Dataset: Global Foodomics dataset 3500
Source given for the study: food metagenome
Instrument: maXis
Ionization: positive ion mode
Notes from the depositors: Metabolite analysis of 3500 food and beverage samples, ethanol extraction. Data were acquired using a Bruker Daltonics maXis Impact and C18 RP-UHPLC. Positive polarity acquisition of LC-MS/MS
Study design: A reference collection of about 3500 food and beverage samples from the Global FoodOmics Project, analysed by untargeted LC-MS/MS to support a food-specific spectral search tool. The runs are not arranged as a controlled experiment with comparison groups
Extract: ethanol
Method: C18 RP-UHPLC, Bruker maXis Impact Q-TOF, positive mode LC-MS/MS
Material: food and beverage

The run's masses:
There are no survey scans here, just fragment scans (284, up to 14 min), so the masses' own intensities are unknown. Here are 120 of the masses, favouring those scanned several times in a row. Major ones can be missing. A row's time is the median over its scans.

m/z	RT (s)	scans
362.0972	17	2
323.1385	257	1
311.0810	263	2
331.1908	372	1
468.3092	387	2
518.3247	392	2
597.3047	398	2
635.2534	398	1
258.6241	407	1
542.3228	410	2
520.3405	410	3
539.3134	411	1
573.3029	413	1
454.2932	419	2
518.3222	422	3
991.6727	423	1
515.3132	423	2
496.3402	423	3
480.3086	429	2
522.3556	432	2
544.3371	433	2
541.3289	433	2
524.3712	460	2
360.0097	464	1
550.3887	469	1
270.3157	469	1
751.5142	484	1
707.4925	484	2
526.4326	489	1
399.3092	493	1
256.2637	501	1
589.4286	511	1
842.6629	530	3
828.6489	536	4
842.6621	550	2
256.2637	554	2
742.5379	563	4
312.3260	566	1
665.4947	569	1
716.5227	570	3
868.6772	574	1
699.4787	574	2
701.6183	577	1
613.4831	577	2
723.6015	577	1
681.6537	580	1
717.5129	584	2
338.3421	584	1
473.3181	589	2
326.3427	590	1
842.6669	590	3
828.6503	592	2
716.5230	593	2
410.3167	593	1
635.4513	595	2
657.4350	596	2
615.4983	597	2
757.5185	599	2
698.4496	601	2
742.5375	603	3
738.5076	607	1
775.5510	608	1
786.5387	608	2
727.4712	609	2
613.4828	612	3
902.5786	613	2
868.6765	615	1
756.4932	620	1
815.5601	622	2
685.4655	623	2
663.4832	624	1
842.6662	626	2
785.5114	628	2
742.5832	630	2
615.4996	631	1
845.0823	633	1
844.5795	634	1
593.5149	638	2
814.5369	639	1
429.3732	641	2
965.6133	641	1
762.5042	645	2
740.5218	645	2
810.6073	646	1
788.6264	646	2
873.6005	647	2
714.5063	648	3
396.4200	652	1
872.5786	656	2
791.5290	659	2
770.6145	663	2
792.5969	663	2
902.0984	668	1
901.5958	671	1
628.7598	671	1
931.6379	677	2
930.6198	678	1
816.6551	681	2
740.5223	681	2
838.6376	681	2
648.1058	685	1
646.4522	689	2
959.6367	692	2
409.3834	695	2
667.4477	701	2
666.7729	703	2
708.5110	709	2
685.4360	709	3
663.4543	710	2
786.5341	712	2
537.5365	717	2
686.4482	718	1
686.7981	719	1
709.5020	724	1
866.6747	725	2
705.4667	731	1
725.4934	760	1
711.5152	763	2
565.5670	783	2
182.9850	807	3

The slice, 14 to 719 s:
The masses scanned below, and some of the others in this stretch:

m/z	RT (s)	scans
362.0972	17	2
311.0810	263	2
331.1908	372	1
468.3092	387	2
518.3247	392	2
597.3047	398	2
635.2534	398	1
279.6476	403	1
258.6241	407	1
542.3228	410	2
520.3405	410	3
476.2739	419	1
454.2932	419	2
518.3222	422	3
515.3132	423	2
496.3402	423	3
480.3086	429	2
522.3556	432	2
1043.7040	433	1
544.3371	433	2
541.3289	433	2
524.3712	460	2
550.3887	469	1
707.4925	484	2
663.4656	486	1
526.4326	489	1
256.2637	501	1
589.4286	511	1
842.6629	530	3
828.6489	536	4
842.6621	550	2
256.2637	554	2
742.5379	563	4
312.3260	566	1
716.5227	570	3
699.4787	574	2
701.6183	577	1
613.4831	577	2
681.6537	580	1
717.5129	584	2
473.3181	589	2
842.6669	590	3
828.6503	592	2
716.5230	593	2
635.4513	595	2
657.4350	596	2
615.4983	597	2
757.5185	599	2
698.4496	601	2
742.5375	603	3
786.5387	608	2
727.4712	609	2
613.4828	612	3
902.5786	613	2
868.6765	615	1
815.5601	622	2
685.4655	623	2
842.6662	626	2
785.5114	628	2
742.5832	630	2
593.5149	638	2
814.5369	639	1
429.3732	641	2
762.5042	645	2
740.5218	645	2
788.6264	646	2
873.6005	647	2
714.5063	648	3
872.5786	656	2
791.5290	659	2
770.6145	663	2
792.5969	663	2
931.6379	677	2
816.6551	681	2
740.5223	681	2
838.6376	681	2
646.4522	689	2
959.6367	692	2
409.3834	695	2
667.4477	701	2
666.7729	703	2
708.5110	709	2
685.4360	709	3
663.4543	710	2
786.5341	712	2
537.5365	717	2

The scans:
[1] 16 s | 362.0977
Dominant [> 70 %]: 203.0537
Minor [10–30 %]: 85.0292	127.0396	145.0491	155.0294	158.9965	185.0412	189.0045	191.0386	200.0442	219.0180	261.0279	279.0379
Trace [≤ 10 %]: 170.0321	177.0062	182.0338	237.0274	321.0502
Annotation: Neutral losses: C6H10O5 to 200.0442. Low-mass fragments fit 127.0396 C6H7O3+.

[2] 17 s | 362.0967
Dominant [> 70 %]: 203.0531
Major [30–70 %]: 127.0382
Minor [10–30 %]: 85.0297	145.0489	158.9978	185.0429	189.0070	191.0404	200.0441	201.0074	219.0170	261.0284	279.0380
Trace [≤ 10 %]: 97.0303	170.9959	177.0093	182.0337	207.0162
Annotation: Best ion formula, uncertain: C14H17N3NaO7+. Another ion of the same compound would help confirm this.
Peak assignments:
  127.0382 C4H5N3O2+•
  182.0337 C8H5N3NaO+
  185.0429 C6H10NaO5+
  200.0441 C8H7N3NaO2+
  203.0531 C6H12NaO6+

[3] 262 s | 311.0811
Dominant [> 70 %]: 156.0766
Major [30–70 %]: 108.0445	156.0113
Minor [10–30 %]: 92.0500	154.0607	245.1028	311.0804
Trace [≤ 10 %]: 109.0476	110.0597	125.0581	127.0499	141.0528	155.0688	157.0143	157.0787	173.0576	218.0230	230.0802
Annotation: Likely Sulfadimethoxine, COc1cc(NS(=O)(=O)c2ccc(N)cc2)nc(OC)n1 (C12H14N4O4S, [M+H]+).
Peak assignments:
  92.0500 C6H6N+ (*c1ccc(N)cc1)
  108.0445 C6H6NO+
  154.0607 C6H8N3O2+ (*Nc1cc(OC)nc(OC)n1)
  156.0113 C6H6NO2S+ (*S(=O)(=O)c1ccc(N)cc1)
  156.0766 C6H10N3O2+ (*Nc1cc(OC)nc(OC)n1)
  218.0230 C6H8N3O4S+ (*S(=O)(=O)Nc1cc(OC)nc(OC)n1)
  311.0804 precursor
Ranked candidates for C12H14N4O4S [M+H]+:
  Sulfadimethoxine, COc1cc(NS(=O)(=O)c2ccc(N)cc2)nc(OC)n1 (0.79)
  sulphamoprine, COc1cc(OC)nc(NS(=O)(=O)c2ccc(N)cc2)n1 (0.09)
  Sulfadoxine, COc1ncnc(NS(=O)(=O)c2ccc(N)cc2)c1OC (0.05)
  not listed (0.07)

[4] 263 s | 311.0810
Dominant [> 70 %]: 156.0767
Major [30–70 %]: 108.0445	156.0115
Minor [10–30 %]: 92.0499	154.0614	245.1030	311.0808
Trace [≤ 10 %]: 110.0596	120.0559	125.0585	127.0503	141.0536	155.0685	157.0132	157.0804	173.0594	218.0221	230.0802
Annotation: Likely Sulfadimethoxine, COc1cc(NS(=O)(=O)c2ccc(N)cc2)nc(OC)n1 (C12H14N4O4S, [M+H]+).
Peak assignments:
  92.0499 C6H6N+ (*c1ccc(N)cc1)
  108.0445 C6H6NO+
  154.0614 C6H8N3O2+ (*Nc1cc(OC)nc(OC)n1)
  156.0115 C6H6NO2S+ (*S(=O)(=O)c1ccc(N)cc1)
  156.0767 C6H10N3O2+ (*Nc1cc(OC)nc(OC)n1)
  245.1030 C12H13N4O2+
  311.0808 precursor
Ranked candidates for C12H14N4O4S [M+H]+:
  Sulfadimethoxine, COc1cc(NS(=O)(=O)c2ccc(N)cc2)nc(OC)n1 (0.79)
  sulphamoprine, COc1cc(OC)nc(NS(=O)(=O)c2ccc(N)cc2)n1 (0.09)
  Sulfadoxine, COc1ncnc(NS(=O)(=O)c2ccc(N)cc2)c1OC (0.05)
  not listed (0.07)

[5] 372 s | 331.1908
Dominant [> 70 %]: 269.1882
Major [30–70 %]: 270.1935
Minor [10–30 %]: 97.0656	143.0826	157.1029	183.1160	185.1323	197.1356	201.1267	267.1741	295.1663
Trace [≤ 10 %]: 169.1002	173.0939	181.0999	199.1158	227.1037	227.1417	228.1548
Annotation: Ion formula C20H27O4+; adduct and structure open. A better scan would help confirm this.

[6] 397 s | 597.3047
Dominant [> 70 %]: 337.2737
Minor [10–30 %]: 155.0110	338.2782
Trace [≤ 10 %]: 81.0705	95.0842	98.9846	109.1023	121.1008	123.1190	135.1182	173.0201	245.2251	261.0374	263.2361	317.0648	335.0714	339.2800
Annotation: Tentatively the lipid LPI 18:2 (C27H49O12P, [M+H]+).
Peak assignments:
  98.9846 H4O4P+
  155.0110 C3H8O5P+
  261.0374 C6H14O9P+
  337.2737 C21H37O3+

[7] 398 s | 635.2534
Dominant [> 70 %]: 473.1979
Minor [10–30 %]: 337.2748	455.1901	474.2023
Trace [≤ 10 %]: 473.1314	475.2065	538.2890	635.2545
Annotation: Neutral losses: C6H12O6 to 455.1901.

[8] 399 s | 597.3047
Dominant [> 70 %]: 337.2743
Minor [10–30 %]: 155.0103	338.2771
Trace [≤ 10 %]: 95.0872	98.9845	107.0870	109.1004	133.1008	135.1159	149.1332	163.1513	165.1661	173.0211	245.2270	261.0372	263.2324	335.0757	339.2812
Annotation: Tentatively the lipid LPI 18:2 (C27H49O12P, [M+H]+).
Peak assignments:
  98.9845 H4O4P+
  155.0103 C3H8O5P+
  173.0211 C3H10O6P+
  337.2743 C21H37O3+

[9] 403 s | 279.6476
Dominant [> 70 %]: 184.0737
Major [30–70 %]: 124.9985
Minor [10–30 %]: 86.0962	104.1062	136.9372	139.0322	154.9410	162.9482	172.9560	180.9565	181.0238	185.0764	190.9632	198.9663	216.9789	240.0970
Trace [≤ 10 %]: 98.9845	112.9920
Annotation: Reads as inorganic or metal-containing ion. A better scan would help confirm this.

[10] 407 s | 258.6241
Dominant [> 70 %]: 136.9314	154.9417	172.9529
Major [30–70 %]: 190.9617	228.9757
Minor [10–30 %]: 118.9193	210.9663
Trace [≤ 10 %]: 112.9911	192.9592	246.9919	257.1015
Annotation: Reads as inorganic or metal-containing ion.

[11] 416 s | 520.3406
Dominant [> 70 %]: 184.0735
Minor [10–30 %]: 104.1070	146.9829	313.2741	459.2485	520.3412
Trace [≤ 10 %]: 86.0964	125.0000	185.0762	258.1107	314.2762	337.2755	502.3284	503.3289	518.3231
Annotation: Tentatively the lipid LPC 18:2 (C26H50NO7P, [M+H]+).
Peak assignments:
  86.0964 C5H12N+
  104.1070 C5H14NO+
  125.0000 C2H6O4P+
  184.0735 C5H15NO4P+
  313.2741 C19H37O3+
  520.3412 precursor

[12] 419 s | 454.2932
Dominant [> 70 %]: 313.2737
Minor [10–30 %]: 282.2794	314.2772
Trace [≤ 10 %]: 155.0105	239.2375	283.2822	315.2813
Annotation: LPE 16:0, C21H44NO7P, [M+H]+; lysophosphatidylethanolamine by its class-specific fragments.
Peak assignments:
  282.2794 C18H36NO+
  313.2737 C19H37O3+

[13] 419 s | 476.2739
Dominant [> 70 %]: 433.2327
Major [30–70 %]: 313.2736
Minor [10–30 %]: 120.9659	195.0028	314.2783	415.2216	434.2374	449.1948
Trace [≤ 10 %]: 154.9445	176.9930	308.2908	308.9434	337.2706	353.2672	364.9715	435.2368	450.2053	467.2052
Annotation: Appears at about the same time as scan 12, and together they fit one molecule, C21H44NO7P, as [M+H]+ there and [M+Na]+ here. Tentatively the lipid LPE 16:0 (C21H44NO7P, [M+Na]+). A better scan would help confirm this.
Peak assignments:
  176.9930 C3H7NaO5P+
  195.0028 C3H9NaO6P+
  313.2736 C19H37O3+
  415.2216 C19H37NaO6P+
  433.2327 C19H39NaO7P+

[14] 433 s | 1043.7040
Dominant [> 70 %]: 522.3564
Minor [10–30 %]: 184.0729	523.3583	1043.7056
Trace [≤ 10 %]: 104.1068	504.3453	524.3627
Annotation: Ion formula C52H105N2O14P2+; adduct and structure open. Some main peaks are unassigned, so the spectrum may be mixed.

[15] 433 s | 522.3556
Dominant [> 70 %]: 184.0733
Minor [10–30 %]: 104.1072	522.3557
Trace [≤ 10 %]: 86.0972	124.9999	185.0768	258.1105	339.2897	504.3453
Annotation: [M+H]+ of LPC 18:1, C26H52NO7P (rule-based lipid annotation).
Peak assignments:
  104.1072 C5H14NO+
  124.9999 C2H6O4P+
  184.0733 C5H15NO4P+
  339.2897 C21H39O3+
  504.3453 C26H51NO6P+
  522.3557 precursor

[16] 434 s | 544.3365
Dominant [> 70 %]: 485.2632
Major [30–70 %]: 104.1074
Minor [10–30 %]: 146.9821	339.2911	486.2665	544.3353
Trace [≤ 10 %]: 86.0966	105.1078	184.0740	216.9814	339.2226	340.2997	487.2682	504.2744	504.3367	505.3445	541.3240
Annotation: Elutes with scan 15, and together they fit one molecule, C26H52NO7P, as [M+H]+ there and [M+Na]+ here. The ion is then C26H52NNaO7P+.

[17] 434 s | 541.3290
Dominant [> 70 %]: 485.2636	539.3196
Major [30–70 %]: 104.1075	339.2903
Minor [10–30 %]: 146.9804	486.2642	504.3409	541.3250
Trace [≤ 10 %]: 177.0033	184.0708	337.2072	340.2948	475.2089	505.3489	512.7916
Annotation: Best ion formula, uncertain: C29H50O7P+. Another ion of the same compound would help confirm this. Some main peaks are unassigned, so the spectrum may be mixed.

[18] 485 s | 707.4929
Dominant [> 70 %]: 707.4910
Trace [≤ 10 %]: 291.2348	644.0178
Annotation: Ion formula C35H72NaO12+; adduct and structure open. Another ion of the same compound would help confirm this.

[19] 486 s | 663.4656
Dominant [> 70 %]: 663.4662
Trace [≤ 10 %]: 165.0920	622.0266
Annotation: Best ion formula, uncertain: C33H68NaO11+. Another ion of the same compound would help confirm this.

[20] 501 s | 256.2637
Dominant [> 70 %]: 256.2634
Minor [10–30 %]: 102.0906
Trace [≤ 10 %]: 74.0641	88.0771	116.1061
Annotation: Ion C16H34NO+, likely [M+H]+ of C16H33NO; structure open.

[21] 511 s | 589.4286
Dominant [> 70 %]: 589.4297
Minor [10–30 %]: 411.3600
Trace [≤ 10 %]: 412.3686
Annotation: Ion C30H62NaO9+, likely [M+Na]+ of C30H62O9; structure open. Another ion of the same compound would help confirm this.

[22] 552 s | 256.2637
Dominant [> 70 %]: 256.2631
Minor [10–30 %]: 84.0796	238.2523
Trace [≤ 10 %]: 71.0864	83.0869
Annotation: Ion formula C16H34NO+; adduct and structure open.

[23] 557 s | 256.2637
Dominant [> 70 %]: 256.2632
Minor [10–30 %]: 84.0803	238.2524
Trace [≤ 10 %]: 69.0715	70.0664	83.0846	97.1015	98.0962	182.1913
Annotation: Ion C16H34NO+, likely [M+H]+ of C16H33NO; structure open.

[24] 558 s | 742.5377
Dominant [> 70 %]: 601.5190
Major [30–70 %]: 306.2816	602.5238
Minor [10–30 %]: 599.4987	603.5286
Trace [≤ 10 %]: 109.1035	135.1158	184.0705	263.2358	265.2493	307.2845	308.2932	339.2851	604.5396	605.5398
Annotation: Ion formula C41H77NO8P+; adduct and structure open. A better scan would help confirm this.
Peak assignments:
  601.5190 C39H69O4+

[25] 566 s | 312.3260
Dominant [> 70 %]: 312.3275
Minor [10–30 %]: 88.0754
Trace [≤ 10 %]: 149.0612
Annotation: Ion C20H42NO+, likely [M+H]+ of C20H41NO; structure open. A better scan would help confirm this.
Peak assignments:
  88.0754 C4H10NO+
  312.3275 precursor

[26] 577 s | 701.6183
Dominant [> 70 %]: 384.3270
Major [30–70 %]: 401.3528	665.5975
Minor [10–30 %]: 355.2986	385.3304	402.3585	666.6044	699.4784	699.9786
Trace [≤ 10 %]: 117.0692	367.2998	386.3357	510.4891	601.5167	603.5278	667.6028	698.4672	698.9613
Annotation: Best ion formula, uncertain: C44H81N2O4+. Likely class: Fatty Acyls.
Peak assignments:
  367.2998 C26H39O+
  384.3270 C26H42NO+
  401.3528 C26H45N2O+
  665.5975 C44H77N2O2+
Ranked candidates for C44H80N2O4 [M+H]+:
  CCCCCCC(O)CCCCCCCCCCC(=O)NCc1cccc(CNC(=O)CCCCCCCCCCC(O)CCCCCC)c1 (0.28)
  CCCCCCC(O)CCCCCCCCCCC(=O)NCc1ccc(CNC(=O)CCCCCCCCCCC(O)CCCCCC)cc1 (0.17)
  CCCCCCCC(O)CCCCCCCCCC(=O)NCc1cccc(CNC(=O)CCCCCCCCCC(O)CCCCCCC)c1 (0.03)
  not listed (0.52)

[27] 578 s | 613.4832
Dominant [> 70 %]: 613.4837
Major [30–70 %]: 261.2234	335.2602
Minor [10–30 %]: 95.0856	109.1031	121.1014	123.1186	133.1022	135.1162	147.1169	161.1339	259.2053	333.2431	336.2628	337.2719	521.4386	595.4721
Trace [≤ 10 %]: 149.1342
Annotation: Ion formula C39H65O5+; adduct and structure open.

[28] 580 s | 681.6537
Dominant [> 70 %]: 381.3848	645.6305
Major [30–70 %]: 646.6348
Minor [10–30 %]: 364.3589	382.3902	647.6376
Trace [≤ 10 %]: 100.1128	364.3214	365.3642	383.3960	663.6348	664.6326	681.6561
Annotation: Tentatively CCCCCCC(O)CCCCCCCCCCC(=O)NCCCCCCNC(=O)CCCCCCCCCCC(O)CCCCCC or a related isomer (C42H84N2O4, [M+H]+).
Peak assignments:
  100.1128 C6H14N+
  364.3214 C23H42NO2+
  364.3589 C24H46NO+
  381.3848 C24H49N2O+
  645.6305 C42H81N2O2+
  681.6561 precursor

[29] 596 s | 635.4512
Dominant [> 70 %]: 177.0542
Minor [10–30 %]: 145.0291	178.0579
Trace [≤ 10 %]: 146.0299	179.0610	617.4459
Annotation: Tentatively COc1cc(C=CC(=O)OCCCCCCCCCCCCCCCCCCCCCCCC(=O)OCC(O)CO)ccc1O or a related isomer (C37H62O8, [M+H]+).
Peak assignments:
  145.0291 C9H5O2+
  177.0542 C10H9O3+
Ranked candidates for C37H62O8 [M+H]+:
  COc1cc(C=CC(=O)OCCCCCCCCCCCCCCCCCCCCCCCC(=O)OCC(O)CO)ccc1O (0.24)
  COc1cc(C=CC(=O)OCC(O)COC(=O)CCCCCCCCCCCCCCCCCCCCCCCO)ccc1O (in silico) (0.03)
  not listed (0.73)

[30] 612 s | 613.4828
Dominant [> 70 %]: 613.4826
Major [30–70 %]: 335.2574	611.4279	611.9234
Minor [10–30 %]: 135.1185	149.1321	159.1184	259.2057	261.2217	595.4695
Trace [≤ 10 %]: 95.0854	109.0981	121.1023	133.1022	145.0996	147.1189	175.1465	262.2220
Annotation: Ion formula C39H65O5+; adduct and structure open. A better scan would help confirm this.

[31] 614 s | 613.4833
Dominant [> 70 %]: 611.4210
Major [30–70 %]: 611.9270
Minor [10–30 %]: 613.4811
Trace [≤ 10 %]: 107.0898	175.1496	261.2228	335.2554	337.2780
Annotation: Ion formula C39H65O5+; adduct and structure open. A better scan would help confirm this. Some main peaks are unassigned, so the spectrum may be mixed.

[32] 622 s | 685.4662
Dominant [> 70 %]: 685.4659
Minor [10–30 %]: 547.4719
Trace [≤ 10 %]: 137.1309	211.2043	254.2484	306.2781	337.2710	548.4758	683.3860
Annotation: Ion formula C39H66NaO8+; adduct and structure open. Another ion of the same compound would help confirm this.

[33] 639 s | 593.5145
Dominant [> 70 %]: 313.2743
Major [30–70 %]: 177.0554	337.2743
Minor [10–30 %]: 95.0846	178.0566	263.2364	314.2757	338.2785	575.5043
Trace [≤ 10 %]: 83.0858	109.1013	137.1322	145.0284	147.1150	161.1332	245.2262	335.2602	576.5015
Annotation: Best ion formula, uncertain: C37H69O5+.
Peak assignments:
  83.0858 C6H11+
  109.1013 C8H13+
  137.1322 C10H17+
  145.0284 C9H5O2+
  161.1332 C12H17+
  177.0554 C10H9O3+
  245.2262 C18H29+
  313.2743 C19H37O3+
  337.2743 C21H37O3+
  575.5043 C37H67O4+

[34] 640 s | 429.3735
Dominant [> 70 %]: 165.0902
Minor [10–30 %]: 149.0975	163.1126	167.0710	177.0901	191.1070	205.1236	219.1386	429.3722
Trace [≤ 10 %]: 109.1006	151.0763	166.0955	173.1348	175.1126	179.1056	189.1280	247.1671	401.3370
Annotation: Ion formula C29H49O2+; adduct and structure open. A better scan would help confirm this.

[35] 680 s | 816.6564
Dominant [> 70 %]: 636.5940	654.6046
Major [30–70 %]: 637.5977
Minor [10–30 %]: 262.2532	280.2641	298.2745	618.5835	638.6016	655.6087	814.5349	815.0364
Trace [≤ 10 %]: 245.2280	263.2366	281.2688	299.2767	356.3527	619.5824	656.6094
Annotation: Tentatively the lipid HexCer 40:1;O4 (C46H89NO10, [M+H]+).
Peak assignments:
  262.2532 C18H32N+
  263.2366 C18H31O+
  280.2641 C18H34NO+
  298.2745 C18H36NO2+
  356.3527 C22H46NO2+
  618.5835 C40H76NO3+
  619.5824 C44H75O+
  636.5940 C40H78NO4+
  654.6046 C40H80NO5+

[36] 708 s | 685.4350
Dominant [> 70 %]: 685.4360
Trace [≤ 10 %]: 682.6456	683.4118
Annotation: Ion formula C42H63NaO4P+; adduct and structure open. Another ion of the same compound would help confirm this.

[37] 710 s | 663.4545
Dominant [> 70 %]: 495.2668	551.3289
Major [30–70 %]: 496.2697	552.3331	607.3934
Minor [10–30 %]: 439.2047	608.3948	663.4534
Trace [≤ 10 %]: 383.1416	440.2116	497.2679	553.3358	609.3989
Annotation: C42H63O4P, seen as [M+H]+. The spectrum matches Tris(2,4-di-tert-butylphenyl)phosphate, CC(C)(C)c1ccc(OP(=O)(Oc2ccc(C(C)(C)C)cc2C(C)(C)C)Oc2ccc(C(C)(C)C)cc2C(C)(C)C)c(C(C)(C)C)c1 (MSI level 2). Isomers are not excluded.
Peak assignments:
  383.1416 C22H24O4P+
  439.2047 C26H32O4P+
  495.2668 C30H40O4P+
  551.3289 C34H48O4P+
  607.3934 C38H56O4P+
  663.4534 precursor

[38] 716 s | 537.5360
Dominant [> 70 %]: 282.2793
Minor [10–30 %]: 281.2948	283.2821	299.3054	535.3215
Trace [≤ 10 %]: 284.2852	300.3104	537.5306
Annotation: Tentatively N-[2-(hexadecanoylamino)ethyl]hexadecanamide, CCCCCCCCCCCCCCCC(=O)NCCNC(=O)CCCCCCCCCCCCCCC or a related isomer (C34H68N2O2, [M+H]+).
Peak assignments:
  281.2948 C18H37N2+
  282.2793 C18H36NO+
  299.3054 C18H39N2O+
  537.5306 precursor

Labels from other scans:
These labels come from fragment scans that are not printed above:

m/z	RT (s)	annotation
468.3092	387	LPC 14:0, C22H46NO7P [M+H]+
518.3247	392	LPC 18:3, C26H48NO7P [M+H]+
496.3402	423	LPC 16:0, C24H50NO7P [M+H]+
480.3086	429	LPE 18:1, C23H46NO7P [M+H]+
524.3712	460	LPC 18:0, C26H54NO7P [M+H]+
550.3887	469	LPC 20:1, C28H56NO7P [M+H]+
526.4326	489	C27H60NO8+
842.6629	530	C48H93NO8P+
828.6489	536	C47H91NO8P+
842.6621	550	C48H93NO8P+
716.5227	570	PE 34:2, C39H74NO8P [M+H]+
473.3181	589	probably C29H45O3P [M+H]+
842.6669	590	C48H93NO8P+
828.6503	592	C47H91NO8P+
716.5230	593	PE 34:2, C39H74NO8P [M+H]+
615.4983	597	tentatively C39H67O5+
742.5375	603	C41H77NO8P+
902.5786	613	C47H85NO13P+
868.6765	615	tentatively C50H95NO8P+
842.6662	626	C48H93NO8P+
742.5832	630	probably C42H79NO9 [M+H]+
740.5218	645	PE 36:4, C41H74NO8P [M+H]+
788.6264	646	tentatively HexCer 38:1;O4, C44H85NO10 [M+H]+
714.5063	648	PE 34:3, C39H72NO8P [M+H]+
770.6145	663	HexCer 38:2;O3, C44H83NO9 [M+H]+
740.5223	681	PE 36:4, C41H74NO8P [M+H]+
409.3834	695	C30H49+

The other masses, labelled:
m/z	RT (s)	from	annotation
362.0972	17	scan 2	tentatively C14H17N3NaO7+
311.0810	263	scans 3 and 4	likely Sulfadimethoxine, C12H14N4O4S [M+H]+, often an added standard
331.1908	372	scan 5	probably C20H27O4+
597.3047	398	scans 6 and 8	tentatively LPI 18:2, C27H49O12P [M+H]+
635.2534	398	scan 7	unassigned
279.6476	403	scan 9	probably an inorganic or metal-containing ion
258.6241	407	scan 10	probably an inorganic or metal-containing ion
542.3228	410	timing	probably [M+Na]+ of the molecule that gives 520.3405 (tentatively LPC 18:2)
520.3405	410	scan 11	tentatively LPC 18:2, C26H50NO7P [M+H]+
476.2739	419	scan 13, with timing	probably [M+Na]+ of the molecule that gives 454.2932 (LPE 16:0)
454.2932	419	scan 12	LPE 16:0, C21H44NO7P [M+H]+
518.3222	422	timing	probably [M+Na]+ of the molecule that gives 496.3402 (LPC 16:0)
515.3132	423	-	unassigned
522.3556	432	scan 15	LPC 18:1, C26H52NO7P [M+H]+
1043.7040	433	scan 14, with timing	probably [2M+H]+ of the molecule that gives 522.3556 (LPC 18:1)
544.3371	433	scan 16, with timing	probably [M+Na]+ of the molecule that gives 522.3556 (LPC 18:1)
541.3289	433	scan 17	tentatively C29H50O7P+ (the spectrum may be mixed)
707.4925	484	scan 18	probably C35H72NaO12+
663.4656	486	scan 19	tentatively C33H68NaO11+
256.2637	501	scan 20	probably C16H33NO [M+H]+
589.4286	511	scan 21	probably C30H62O9 [M+Na]+
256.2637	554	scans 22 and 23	probably C16H33NO [M+H]+
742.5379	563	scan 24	probably C41H77NO8P+
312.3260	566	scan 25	probably C20H41NO [M+H]+
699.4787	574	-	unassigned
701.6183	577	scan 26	tentatively C44H81N2O4+
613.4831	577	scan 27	probably C39H65O5+
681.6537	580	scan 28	tentatively CCCCCCC(O)CCCCCCCCCCC(=O)NCCCCCCNC(=O)CCCCCCCCCCC(O)CCCCCC or an isomer, C42H84N2O4 [M+H]+, usually a lab contaminant
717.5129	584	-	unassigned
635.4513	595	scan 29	tentatively COc1cc(C=CC(=O)OCCCCCCCCCCCCCCCCCCCCCCCC(=O)OCC(O)CO)ccc1O or an isomer, C37H62O8 [M+H]+
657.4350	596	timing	probably [M+Na]+ of the molecule that gives 635.4513 (C37H62O8)
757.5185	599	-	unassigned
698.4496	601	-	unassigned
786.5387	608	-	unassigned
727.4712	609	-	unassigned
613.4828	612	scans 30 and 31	probably C39H65O5+
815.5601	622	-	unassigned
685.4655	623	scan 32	probably C39H66NaO8+
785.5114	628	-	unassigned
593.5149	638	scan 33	tentatively C37H69O5+
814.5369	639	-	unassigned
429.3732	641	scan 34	probably C29H49O2+
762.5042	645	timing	probably [M+Na]+ of the molecule that gives 740.5218 (PE 36:4)
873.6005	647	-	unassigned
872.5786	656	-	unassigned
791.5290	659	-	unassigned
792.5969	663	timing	probably [M+Na]+ of the molecule that gives 770.6145 (HexCer 38:2;O3)
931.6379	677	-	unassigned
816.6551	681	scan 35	tentatively HexCer 40:1;O4, C46H89NO10 [M+H]+
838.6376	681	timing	probably [M+Na]+ of the molecule that gives 816.6551 (tentatively HexCer 40:1;O4)
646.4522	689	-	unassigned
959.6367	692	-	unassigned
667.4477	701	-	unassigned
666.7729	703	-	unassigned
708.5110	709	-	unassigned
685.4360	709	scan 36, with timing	probably [M+Na]+ of the molecule that gives 663.4543 (putatively Tris(2,4-di-tert-butylphenyl)phosphate), usually a lab contaminant
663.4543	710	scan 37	putatively Tris(2,4-di-tert-butylphenyl)phosphate, C42H63O4P [M+H]+, usually a lab contaminant
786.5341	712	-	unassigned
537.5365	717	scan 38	tentatively N-[2-(hexadecanoylamino)ethyl]hexadecanamide or an isomer, C34H68N2O2 [M+H]+, usually a lab contaminant

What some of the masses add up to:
- At 410 s, 2 masses probably come from one molecule, tentatively LPC 18:2 (C26H50NO7P): 520.3405 [M+H]+ and 542.3228 [M+Na]+.
- At 419 s, 2 masses probably come from one molecule, LPE 16:0 (C21H44NO7P): 454.2932 [M+H]+ and 476.2739 [M+Na]+.
- At 423 s, 2 masses probably come from one molecule, LPC 16:0 (C24H50NO7P): 496.3402 [M+H]+ and 518.3222 [M+Na]+.
- At 432 s, 3 masses probably come from one molecule, LPC 18:1 (C26H52NO7P): 522.3556 [M+H]+, 544.3371 [M+Na]+ and 1043.7040 [2M+H]+.
- At 595 s, 2 masses probably come from one molecule, tentatively COc1cc(C=CC(=O)OCCCCCCCCCCCCCCCCCCCCCCCC(=O)OCC(O)CO)ccc1O or an isomer (C37H62O8): 635.4513 [M+H]+ and 657.4350 [M+Na]+.
- At 645 s, 2 masses probably come from one molecule, PE 36:4 (C41H74NO8P): 740.5218 [M+H]+ and 762.5042 [M+Na]+.
- At 663 s, 2 masses probably come from one molecule, HexCer 38:2;O3 (C44H83NO9): 770.6145 [M+H]+ and 792.5969 [M+Na]+.
- At 681 s, 2 masses probably come from one molecule, tentatively HexCer 40:1;O4 (C46H89NO10): 816.6551 [M+H]+ and 838.6376 [M+Na]+.
- At 710 s, 2 masses probably come from one molecule, putatively Tris(2,4-di-tert-butylphenyl)phosphate (C42H63O4P), usually a lab contaminant: 663.4543 [M+H]+ and 685.4360 [M+Na]+.